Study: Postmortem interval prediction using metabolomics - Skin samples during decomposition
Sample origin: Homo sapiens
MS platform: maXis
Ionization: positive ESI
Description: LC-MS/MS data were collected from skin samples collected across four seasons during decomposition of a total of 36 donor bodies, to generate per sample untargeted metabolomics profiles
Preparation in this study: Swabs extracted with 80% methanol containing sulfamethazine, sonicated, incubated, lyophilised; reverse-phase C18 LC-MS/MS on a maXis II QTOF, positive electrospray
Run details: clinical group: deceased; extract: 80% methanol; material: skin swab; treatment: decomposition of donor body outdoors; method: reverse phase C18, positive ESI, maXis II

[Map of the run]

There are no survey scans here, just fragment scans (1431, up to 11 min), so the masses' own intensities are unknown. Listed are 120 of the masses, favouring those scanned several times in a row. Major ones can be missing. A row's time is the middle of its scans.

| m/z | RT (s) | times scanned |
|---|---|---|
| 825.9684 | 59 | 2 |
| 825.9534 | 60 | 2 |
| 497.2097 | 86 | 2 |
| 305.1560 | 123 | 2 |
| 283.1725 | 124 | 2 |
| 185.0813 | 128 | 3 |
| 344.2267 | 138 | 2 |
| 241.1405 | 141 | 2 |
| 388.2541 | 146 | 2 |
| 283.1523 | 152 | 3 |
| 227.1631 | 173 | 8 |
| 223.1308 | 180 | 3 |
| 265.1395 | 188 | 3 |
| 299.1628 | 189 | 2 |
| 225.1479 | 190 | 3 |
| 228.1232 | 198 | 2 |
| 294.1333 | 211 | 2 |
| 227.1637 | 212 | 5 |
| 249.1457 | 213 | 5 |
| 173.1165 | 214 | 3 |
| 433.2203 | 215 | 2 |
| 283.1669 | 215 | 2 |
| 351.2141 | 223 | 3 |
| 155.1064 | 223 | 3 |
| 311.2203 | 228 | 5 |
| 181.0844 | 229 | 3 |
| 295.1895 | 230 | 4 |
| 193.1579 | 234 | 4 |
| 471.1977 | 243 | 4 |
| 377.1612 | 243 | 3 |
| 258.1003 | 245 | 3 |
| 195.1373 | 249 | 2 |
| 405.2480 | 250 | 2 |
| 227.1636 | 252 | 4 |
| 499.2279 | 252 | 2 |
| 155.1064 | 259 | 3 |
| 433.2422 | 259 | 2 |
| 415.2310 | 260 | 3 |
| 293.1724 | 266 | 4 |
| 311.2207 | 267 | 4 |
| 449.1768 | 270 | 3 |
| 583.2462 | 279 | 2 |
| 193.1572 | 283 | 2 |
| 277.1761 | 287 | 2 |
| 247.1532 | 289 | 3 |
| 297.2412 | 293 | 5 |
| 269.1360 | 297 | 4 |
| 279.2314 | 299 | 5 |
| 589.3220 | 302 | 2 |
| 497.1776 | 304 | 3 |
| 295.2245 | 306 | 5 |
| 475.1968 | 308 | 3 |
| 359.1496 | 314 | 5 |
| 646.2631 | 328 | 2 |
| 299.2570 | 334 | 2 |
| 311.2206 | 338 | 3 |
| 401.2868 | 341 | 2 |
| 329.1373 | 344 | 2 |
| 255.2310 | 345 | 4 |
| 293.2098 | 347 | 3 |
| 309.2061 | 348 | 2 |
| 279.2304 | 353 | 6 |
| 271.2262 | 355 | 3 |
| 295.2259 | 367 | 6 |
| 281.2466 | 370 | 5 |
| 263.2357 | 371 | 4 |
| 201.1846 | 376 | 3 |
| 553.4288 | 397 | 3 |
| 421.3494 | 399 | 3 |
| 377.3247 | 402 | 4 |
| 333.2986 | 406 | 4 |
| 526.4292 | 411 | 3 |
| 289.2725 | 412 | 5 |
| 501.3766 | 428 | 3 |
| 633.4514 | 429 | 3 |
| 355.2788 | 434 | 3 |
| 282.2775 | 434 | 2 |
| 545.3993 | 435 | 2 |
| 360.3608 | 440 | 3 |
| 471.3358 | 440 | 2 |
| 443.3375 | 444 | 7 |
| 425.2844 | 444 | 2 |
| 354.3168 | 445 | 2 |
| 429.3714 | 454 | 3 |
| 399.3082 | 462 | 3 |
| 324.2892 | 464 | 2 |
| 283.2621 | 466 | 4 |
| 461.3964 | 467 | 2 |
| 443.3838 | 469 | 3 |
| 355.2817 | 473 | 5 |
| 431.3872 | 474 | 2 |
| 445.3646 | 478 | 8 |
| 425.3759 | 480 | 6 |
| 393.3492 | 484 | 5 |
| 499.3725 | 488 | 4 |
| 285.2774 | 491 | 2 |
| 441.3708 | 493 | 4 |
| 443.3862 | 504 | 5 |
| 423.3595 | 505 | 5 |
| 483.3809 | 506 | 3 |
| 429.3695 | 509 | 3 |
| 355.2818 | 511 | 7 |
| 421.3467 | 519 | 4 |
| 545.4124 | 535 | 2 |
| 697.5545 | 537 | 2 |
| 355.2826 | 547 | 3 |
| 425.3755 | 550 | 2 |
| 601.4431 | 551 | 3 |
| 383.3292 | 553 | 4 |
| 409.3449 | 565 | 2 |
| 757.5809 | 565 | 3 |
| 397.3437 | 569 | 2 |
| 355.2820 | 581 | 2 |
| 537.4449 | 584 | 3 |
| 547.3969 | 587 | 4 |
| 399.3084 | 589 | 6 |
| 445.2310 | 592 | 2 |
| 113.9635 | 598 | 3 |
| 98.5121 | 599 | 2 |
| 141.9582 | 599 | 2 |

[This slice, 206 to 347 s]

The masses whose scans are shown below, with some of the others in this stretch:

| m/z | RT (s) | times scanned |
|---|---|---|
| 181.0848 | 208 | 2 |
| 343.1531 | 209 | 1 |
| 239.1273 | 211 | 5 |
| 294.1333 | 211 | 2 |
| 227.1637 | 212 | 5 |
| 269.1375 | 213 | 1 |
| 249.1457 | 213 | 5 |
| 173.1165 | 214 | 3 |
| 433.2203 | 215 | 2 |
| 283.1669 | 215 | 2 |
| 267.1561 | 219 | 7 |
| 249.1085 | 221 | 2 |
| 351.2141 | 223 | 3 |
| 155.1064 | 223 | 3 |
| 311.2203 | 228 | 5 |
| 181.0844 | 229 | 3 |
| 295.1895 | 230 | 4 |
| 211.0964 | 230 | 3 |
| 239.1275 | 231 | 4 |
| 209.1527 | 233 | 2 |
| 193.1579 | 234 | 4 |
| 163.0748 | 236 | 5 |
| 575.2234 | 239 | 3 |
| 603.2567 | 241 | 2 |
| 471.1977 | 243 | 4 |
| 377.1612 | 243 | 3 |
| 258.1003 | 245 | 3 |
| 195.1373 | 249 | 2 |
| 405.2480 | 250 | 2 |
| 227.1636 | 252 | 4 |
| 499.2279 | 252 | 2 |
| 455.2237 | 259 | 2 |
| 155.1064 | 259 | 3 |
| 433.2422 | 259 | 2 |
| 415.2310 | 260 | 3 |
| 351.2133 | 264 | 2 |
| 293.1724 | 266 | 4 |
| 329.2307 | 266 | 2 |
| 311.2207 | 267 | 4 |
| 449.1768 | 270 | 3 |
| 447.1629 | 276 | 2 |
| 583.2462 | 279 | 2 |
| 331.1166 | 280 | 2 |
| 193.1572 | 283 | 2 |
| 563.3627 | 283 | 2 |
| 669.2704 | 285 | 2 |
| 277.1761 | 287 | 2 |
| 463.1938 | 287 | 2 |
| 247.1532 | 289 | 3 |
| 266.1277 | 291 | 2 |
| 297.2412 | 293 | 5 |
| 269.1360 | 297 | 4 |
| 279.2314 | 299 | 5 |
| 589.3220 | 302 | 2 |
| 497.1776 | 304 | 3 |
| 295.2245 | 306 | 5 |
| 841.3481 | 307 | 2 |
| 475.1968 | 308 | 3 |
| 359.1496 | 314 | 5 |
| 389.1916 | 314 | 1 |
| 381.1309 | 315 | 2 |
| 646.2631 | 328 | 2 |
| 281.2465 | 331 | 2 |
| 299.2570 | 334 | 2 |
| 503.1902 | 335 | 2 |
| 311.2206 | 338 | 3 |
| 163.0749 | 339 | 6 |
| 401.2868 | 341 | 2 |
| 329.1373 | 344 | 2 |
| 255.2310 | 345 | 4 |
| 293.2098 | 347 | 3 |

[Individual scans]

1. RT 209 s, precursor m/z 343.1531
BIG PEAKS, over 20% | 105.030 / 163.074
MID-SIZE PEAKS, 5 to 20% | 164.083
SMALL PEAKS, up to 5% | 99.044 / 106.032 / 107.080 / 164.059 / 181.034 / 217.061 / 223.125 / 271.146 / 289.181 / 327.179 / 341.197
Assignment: [M+H]+ of C20H22O5; best candidate, uncertain: Di(propylene glycol) dibenzoate, CC(COCC(C)OC(=O)c1ccccc1)OC(=O)c1ccccc1. This scan alone may not settle the call.
Peak assignments: 163.074 = C10H11O2+
Chance of each structure for C20H22O5 [M+H]+: Di(propylene glycol) dibenzoate, CC(COCC(C)OC(=O)c1ccccc1)OC(=O)c1ccccc1: 50%; 2-(2-benzoyloxypropoxy)propyl benzoate, CC(COC(=O)c1ccccc1)OCC(C)OC(=O)c1ccccc1: 8%; 3-(3-benzoyloxypropoxy)propyl benzoate, O=C(OCCCOCCCOC(=O)c1ccccc1)c1ccccc1: 6%; not listed: 36%

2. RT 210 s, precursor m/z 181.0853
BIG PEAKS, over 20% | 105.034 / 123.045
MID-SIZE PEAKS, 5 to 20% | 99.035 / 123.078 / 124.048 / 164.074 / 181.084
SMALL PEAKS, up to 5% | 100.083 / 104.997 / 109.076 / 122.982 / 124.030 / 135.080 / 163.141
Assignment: C10H13O3+; most likely C10H12O3 as [M+H]+. No structure assigned.
Peak assignments: 181.084 = C10H13O3+ precursor; 135.080 = C9H11O+; 123.045 = C7H7O2+; 105.034 = C7H5O+
Chance of each structure for C10H12O3 [M+H]+: 2-hydroxypropyl benzoate, CC(O)COC(=O)c1ccccc1: 17%; 1-hydroxypropan-2-yl benzoate, CC(CO)OC(=O)c1ccccc1: 10%; CCC1OC1c1ccc(=O)oc1C: 4%; not listed: 69%

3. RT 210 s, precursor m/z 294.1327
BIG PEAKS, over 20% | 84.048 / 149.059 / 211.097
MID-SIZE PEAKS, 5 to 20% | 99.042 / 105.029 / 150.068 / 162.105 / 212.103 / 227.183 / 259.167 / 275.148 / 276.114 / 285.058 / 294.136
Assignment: Best ion formula, uncertain: C13H21NNaO5+. Another ion of the same compound would help confirm this.
Peak assignments: 211.097 = C11H15O4+; 99.042 = C3H8NaO2+

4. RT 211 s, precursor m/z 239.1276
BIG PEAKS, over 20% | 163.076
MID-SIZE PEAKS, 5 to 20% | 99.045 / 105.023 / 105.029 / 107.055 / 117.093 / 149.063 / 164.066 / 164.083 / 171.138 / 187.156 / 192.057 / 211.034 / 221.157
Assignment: C13H19O4+; most likely C13H18O4 as [M+H]+. No structure assigned.
Peak assignments: 163.076 = C10H11O2+; 99.045 = C5H7O2+
Chance of each structure for C13H18O4 [M+H]+: 1-(2-hydroxypropoxy)propan-2-yl benzoate, CC(O)COCC(C)OC(=O)c1ccccc1: 20%; 1-(1-hydroxypropan-2-yloxy)propan-2-yl benzoate, CC(CO)OCC(C)OC(=O)c1ccccc1: 4%; not listed: 76%

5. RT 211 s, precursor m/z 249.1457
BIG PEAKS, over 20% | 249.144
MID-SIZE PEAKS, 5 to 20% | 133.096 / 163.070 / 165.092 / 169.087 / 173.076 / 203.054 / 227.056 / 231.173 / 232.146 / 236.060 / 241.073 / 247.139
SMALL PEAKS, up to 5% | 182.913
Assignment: Fragments with one fitting formula: 133.096 C5H13N2O2+.

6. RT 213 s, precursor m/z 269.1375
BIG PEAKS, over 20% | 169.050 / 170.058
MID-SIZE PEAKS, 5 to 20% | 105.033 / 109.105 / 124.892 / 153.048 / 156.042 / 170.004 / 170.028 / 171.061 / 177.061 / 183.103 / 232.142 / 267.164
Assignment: Ranked ion formulas (unconfirmed): C14H21O5+ 0.22.

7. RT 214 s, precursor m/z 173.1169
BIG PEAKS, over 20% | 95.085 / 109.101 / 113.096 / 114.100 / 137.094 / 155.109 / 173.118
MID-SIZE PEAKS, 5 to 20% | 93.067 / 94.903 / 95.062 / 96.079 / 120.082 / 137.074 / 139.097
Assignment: Losses from the precursor: C2H4O2 to 113.096, CH2O2 + H2O to 109.101.

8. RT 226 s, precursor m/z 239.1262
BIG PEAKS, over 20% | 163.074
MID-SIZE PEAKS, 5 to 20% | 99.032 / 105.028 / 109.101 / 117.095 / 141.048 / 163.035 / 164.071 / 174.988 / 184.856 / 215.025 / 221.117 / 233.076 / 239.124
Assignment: C13H19O4+; most likely C13H18O4 as [M+H]+. No structure assigned. This scan alone may not settle the call.
Peak assignments: 221.117 = C13H17O3+; 163.074 = C10H11O2+; 109.101 = C8H13+
Chance of each structure for C13H18O4 [M+H]+: 1-(2-hydroxypropoxy)propan-2-yl benzoate, CC(O)COCC(C)OC(=O)c1ccccc1: 29%; 1-(1-hydroxypropan-2-yloxy)propan-2-yl benzoate, CC(CO)OCC(C)OC(=O)c1ccccc1: 6%; not listed: 65%

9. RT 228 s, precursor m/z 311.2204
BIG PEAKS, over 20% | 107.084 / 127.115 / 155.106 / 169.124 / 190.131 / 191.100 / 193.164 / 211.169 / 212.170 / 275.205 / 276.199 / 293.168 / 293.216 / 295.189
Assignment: Best ion formula, uncertain: C18H31O4+. Much of the strong signal is not assigned to this ion.

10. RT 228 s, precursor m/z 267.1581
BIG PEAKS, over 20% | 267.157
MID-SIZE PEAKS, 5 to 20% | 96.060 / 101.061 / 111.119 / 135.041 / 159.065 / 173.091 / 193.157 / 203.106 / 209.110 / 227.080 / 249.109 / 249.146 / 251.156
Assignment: Best ion formula, uncertain: C15H23O4+. This scan alone may not settle the call.

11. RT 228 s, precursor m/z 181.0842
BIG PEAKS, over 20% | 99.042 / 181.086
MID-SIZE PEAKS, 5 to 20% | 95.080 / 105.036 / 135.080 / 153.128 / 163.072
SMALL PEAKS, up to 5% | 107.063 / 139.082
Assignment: Best ion formula, uncertain: C10H13O3+.

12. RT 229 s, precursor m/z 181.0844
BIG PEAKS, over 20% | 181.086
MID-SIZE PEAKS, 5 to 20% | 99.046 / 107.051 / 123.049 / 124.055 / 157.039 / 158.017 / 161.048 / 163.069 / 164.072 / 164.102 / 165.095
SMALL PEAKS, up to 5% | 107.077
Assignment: Best ion formula, uncertain: C10H13O3+. This scan alone may not settle the call.

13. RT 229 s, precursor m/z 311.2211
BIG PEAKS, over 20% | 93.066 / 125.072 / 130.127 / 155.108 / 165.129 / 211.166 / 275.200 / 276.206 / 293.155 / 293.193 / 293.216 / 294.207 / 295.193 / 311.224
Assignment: Best ion formula, uncertain: C18H31O4+. This scan alone may not settle the call. Much of the strong signal is not assigned to this ion.

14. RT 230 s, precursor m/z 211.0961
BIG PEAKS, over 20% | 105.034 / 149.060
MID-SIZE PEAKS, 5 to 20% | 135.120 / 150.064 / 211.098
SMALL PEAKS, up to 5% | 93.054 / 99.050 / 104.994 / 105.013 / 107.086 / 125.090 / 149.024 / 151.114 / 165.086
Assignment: Likely 2-(2-Hydroxyethoxy)ethyl benzoate, O=C(OCCOCCO)c1ccccc1 (C11H14O4, [M+H]+). Likely class: Benzene and substituted derivatives. This scan alone may not settle the call.
Peak assignments: 211.098 = C11H15O4+ precursor; 149.060 = C9H9O2+; 149.024 = C8H5O3+; 105.034 = C7H5O+ benzoyl
Chance of each structure for C11H14O4 [M+H]+: 2-(2-Hydroxyethoxy)ethyl benzoate, O=C(OCCOCCO)c1ccccc1: 76%; not listed: 24%

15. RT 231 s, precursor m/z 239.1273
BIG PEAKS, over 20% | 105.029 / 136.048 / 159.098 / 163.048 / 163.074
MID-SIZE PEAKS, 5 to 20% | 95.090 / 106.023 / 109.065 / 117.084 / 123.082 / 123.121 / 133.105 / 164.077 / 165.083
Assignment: C13H19O4+; most likely C13H18O4 as [M+H]+. No structure assigned. Much of the strong signal is not assigned to this ion.

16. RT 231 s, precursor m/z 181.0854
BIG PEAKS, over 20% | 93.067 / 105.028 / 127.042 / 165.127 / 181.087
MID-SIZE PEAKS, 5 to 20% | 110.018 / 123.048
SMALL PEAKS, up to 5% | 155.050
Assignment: The ion is C10H13O3+. This scan alone may not settle the call. Much of the strong signal is not assigned to this ion.

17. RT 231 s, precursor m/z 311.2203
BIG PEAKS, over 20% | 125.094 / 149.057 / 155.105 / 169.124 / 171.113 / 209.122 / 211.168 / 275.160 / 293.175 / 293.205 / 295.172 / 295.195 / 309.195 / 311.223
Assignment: Best ion formula, uncertain: C18H31O4+. This scan alone may not settle the call. Much of the strong signal is not assigned to this ion.

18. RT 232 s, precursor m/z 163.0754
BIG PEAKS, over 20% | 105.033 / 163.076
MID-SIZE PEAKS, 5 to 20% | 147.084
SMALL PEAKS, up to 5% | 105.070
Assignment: C10H11O2+; most likely C10H10O2 as [M+H]+. No structure assigned.
Peak assignments: 163.076 = C10H11O2+ precursor; 105.070 = C8H9+; 105.033 = C7H5O+
Chance of each structure for C10H10O2 [M+H]+: Benzoylacetone, CC(=O)CC(=O)c1ccccc1: 20%; [6-(2-methoxyethenyl)cyclohexa-2,4-dien-1-ylidene]methanone, COC=CC1C=CC=CC1=C=O: 19%; Allyl benzoate, C=CCOC(=O)c1ccccc1: 8%; not listed: 53%

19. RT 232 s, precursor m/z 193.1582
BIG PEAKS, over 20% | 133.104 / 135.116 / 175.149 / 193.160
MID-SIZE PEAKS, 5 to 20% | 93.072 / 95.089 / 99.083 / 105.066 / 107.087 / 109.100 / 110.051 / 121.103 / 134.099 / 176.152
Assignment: C13H21O+; most likely C13H20O as [M+H]+. No structure assigned. This scan alone may not settle the call.
Peak assignments: 193.160 = C13H21O+ precursor; 175.149 = C13H19+; 135.116 = C10H15+; 121.103 = C9H13+; 109.100 = C8H13+; 107.087 = C8H11+; 93.072 = C7H9+
Chance of each structure for C13H20O [M+H]+: Ionone, CC(=O)C=CC1C(C)=CCCC1(C)C: 9%; 1-(3-methyl-6-prop-1-en-2-ylcyclohex-2-en-1-yl)propan-2-one, C=C(C)C1CCC(C)=CC1CC(C)=O: 5%; pseudoionone, CC(=O)C=CC=C(C)CCC=C(C)C: 3%; not listed: 83%

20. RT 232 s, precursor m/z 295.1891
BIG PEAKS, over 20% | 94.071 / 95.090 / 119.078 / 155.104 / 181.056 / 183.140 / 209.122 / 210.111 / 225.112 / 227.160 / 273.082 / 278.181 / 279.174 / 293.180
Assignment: Best ion formula, uncertain: C17H27O4+. This scan alone may not settle the call. Much of the strong signal is not assigned to this ion.

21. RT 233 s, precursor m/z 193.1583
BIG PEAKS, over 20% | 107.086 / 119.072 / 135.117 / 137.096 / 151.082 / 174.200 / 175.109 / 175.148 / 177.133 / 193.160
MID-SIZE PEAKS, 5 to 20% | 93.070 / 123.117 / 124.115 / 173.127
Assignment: C13H21O+; most likely C13H20O as [M+H]+. No structure assigned.
Peak assignments: 193.160 = C13H21O+ precursor; 175.148 = C13H19+; 137.096 = C9H13O+; 135.117 = C10H15+; 123.117 = C9H15+; 107.086 = C8H11+; 93.070 = C7H9+

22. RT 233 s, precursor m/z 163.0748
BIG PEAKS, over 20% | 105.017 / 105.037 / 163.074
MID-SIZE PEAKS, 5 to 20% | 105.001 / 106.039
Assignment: Best ion formula, uncertain: C10H11O2+. This scan alone may not settle the call.

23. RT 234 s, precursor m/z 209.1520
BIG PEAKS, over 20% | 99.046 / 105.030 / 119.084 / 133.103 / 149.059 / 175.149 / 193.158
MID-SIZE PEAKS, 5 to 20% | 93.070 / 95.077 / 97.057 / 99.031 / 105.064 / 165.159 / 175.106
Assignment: Best ion formula, uncertain: C13H21O2+. This scan alone may not settle the call. Much of the strong signal is not assigned to this ion.

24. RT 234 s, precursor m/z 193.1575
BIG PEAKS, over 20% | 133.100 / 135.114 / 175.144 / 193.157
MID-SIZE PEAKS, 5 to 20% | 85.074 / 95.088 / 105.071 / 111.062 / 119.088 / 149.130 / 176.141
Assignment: The ion is C13H21O+. This scan alone may not settle the call.

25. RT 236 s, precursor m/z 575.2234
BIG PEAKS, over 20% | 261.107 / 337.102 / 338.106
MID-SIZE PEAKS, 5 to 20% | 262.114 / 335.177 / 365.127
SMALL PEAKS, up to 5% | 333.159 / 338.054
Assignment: Best ion formula, uncertain: C31H36NaO9+.
Peak assignments: 365.127 = C18H21O8+; 337.102 = C18H18NaO5+

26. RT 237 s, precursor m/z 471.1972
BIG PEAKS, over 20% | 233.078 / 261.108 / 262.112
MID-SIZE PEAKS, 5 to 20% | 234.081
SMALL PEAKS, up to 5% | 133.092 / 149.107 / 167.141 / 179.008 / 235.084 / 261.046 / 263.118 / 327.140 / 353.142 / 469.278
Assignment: C24H32NaO8+; most likely C24H32O8 as [M+Na]+. No structure assigned.
Peak assignments: 261.108 = C13H18NaO4+

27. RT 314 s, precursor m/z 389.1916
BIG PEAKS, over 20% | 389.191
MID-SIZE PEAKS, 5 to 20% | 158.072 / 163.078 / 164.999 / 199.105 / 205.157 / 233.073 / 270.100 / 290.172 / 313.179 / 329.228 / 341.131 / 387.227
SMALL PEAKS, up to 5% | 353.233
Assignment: No confident match or formula.

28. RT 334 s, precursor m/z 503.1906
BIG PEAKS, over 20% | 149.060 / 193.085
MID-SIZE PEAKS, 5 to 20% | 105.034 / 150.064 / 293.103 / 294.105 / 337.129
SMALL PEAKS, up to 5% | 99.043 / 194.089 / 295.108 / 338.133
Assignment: C26H31O10+; most likely C26H30O10 as [M+H]+. No structure assigned.
Peak assignments: 337.129 = C17H21O7+; 293.103 = C15H17O6+; 193.085 = C11H13O3+; 149.060 = C9H9O2+; 105.034 = C7H5O+
Chance of each structure for C26H30O10 [M+H]+: O=C(CCC(=O)OCCOCCOC(=O)c1ccccc1)OCCOCCOC(=O)c1ccccc1 (in silico): 22%; not listed: 78%

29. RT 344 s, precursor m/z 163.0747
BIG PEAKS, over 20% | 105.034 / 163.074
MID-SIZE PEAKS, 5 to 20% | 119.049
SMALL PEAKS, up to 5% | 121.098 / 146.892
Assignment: The ion is C10H11O2+.
Peak assignments: 163.074 = C10H11O2+ precursor; 119.049 = C8H7O+; 105.034 = C7H5O+
Chance of each structure for C10H10O2 [M+H]+: Benzoylacetone, CC(=O)CC(=O)c1ccccc1: 8%; Spiro[bicyclo[4.2.0]octa-1,3,5-triene-7,2'-[1,3]dioxolane], c1ccc2c(c1)CC21OCCO1: 7%; Allyl benzoate, C=CCOC(=O)c1ccccc1: 4%; not listed: 81%

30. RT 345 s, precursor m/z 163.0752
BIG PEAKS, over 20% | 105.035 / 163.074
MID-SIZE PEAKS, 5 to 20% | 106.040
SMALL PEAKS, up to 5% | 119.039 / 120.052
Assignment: C10H11O2+; most likely C10H10O2 as [M+H]+. No structure assigned.
Peak assignments: 163.074 = C10H11O2+ precursor; 105.035 = C7H5O+
Chance of each structure for C10H10O2 [M+H]+: Benzoylacetone, CC(=O)CC(=O)c1ccccc1: 38%; Allyl benzoate, C=CCOC(=O)c1ccccc1: 13%; 1-hexa-1,3,5-triynoxybutan-2-ol, C#CC#CC#COCC(O)CC: 9%; not listed: 40%

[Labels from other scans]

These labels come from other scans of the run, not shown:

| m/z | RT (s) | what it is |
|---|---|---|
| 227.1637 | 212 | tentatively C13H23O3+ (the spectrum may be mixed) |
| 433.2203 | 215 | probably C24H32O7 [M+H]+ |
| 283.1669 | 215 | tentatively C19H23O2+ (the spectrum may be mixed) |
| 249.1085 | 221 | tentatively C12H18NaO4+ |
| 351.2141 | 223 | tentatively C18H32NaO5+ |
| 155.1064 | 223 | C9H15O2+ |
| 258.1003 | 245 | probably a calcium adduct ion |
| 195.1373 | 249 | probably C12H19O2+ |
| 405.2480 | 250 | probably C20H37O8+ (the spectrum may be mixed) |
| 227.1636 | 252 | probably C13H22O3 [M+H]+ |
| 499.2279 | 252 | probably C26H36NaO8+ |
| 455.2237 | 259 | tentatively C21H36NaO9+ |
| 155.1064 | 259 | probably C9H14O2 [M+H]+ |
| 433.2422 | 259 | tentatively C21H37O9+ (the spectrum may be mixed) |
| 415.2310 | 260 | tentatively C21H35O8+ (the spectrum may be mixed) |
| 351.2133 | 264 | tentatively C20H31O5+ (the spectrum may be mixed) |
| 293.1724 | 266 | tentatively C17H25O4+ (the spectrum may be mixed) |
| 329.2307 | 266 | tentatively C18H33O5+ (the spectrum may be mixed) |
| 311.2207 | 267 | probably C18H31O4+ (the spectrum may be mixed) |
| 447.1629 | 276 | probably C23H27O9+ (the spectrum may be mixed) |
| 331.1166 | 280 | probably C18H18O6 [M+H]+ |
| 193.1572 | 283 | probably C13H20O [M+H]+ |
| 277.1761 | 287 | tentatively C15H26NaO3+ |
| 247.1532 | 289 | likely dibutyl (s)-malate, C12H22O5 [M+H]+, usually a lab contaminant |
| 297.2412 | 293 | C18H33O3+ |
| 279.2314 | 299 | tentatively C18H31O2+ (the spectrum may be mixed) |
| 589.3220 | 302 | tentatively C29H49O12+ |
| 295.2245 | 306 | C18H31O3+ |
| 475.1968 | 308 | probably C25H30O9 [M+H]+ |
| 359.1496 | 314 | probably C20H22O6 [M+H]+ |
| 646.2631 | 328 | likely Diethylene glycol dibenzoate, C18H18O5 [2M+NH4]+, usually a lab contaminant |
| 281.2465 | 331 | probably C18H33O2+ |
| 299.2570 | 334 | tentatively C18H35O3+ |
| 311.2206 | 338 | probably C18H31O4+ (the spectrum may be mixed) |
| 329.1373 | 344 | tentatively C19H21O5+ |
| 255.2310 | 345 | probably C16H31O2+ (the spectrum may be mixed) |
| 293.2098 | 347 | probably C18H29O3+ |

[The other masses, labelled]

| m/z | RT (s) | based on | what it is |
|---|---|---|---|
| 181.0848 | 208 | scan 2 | probably C10H12O3 [M+H]+ |
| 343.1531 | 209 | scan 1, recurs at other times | tentatively Di(propylene glycol) dibenzoate, C20H22O5 [M+H]+, usually a lab contaminant (perhaps background, or a peak's tail) |
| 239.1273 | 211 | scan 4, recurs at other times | probably C13H18O4 [M+H]+ (perhaps background, or a peak's tail) |
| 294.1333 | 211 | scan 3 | tentatively C13H21NNaO5+ |
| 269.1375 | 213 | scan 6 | no label |
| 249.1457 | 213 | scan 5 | no label |
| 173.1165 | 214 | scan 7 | no label |
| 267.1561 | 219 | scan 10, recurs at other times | tentatively C15H23O4+ (perhaps background, or a peak's tail) |
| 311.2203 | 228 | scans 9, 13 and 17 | tentatively C18H31O4+ (the spectrum may be mixed) |
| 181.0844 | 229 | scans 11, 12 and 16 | tentatively C10H13O3+ |
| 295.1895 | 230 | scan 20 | tentatively C17H27O4+ (the spectrum may be mixed) |
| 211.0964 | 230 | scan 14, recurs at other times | likely 2-(2-Hydroxyethoxy)ethyl benzoate, C11H14O4 [M+H]+, usually a lab contaminant (perhaps background, or a peak's tail) |
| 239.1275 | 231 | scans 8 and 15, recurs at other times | probably C13H18O4 [M+H]+ (perhaps background, or a peak's tail) |
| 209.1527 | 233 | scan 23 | tentatively C13H21O2+ (the spectrum may be mixed) |
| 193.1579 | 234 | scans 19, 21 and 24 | probably C13H20O [M+H]+ |
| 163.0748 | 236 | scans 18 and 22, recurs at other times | probably C10H10O2 [M+H]+ (perhaps background, or a peak's tail) |
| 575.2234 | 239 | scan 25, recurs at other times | tentatively C31H36NaO9+ (perhaps background, or a peak's tail) |
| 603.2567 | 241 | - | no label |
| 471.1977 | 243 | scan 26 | probably C24H32O8 [M+Na]+ |
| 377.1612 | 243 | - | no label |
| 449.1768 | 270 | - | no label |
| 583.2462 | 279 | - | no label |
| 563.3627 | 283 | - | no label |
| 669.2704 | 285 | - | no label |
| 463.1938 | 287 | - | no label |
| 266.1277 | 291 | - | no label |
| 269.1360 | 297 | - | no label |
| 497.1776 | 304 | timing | probably [M+Na]+ of the molecule that gives 475.1968 (C25H30O9) |
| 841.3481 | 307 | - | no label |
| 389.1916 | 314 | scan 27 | no label |
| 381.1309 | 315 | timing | probably [M+Na]+ of the molecule that gives 359.1496 (C20H22O6) |
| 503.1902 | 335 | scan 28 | probably C26H30O10 [M+H]+ |
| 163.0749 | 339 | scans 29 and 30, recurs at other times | probably C10H10O2 [M+H]+ (perhaps background, or a peak's tail) |
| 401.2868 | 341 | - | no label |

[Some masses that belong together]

- At 308 s, 2 masses probably come from one molecule, C25H30O9: 475.1968 [M+H]+ and 497.1776 [M+Na]+.
- At 314 s, 2 masses probably come from one molecule, C20H22O6: 359.1496 [M+H]+ and 381.1309 [M+Na]+.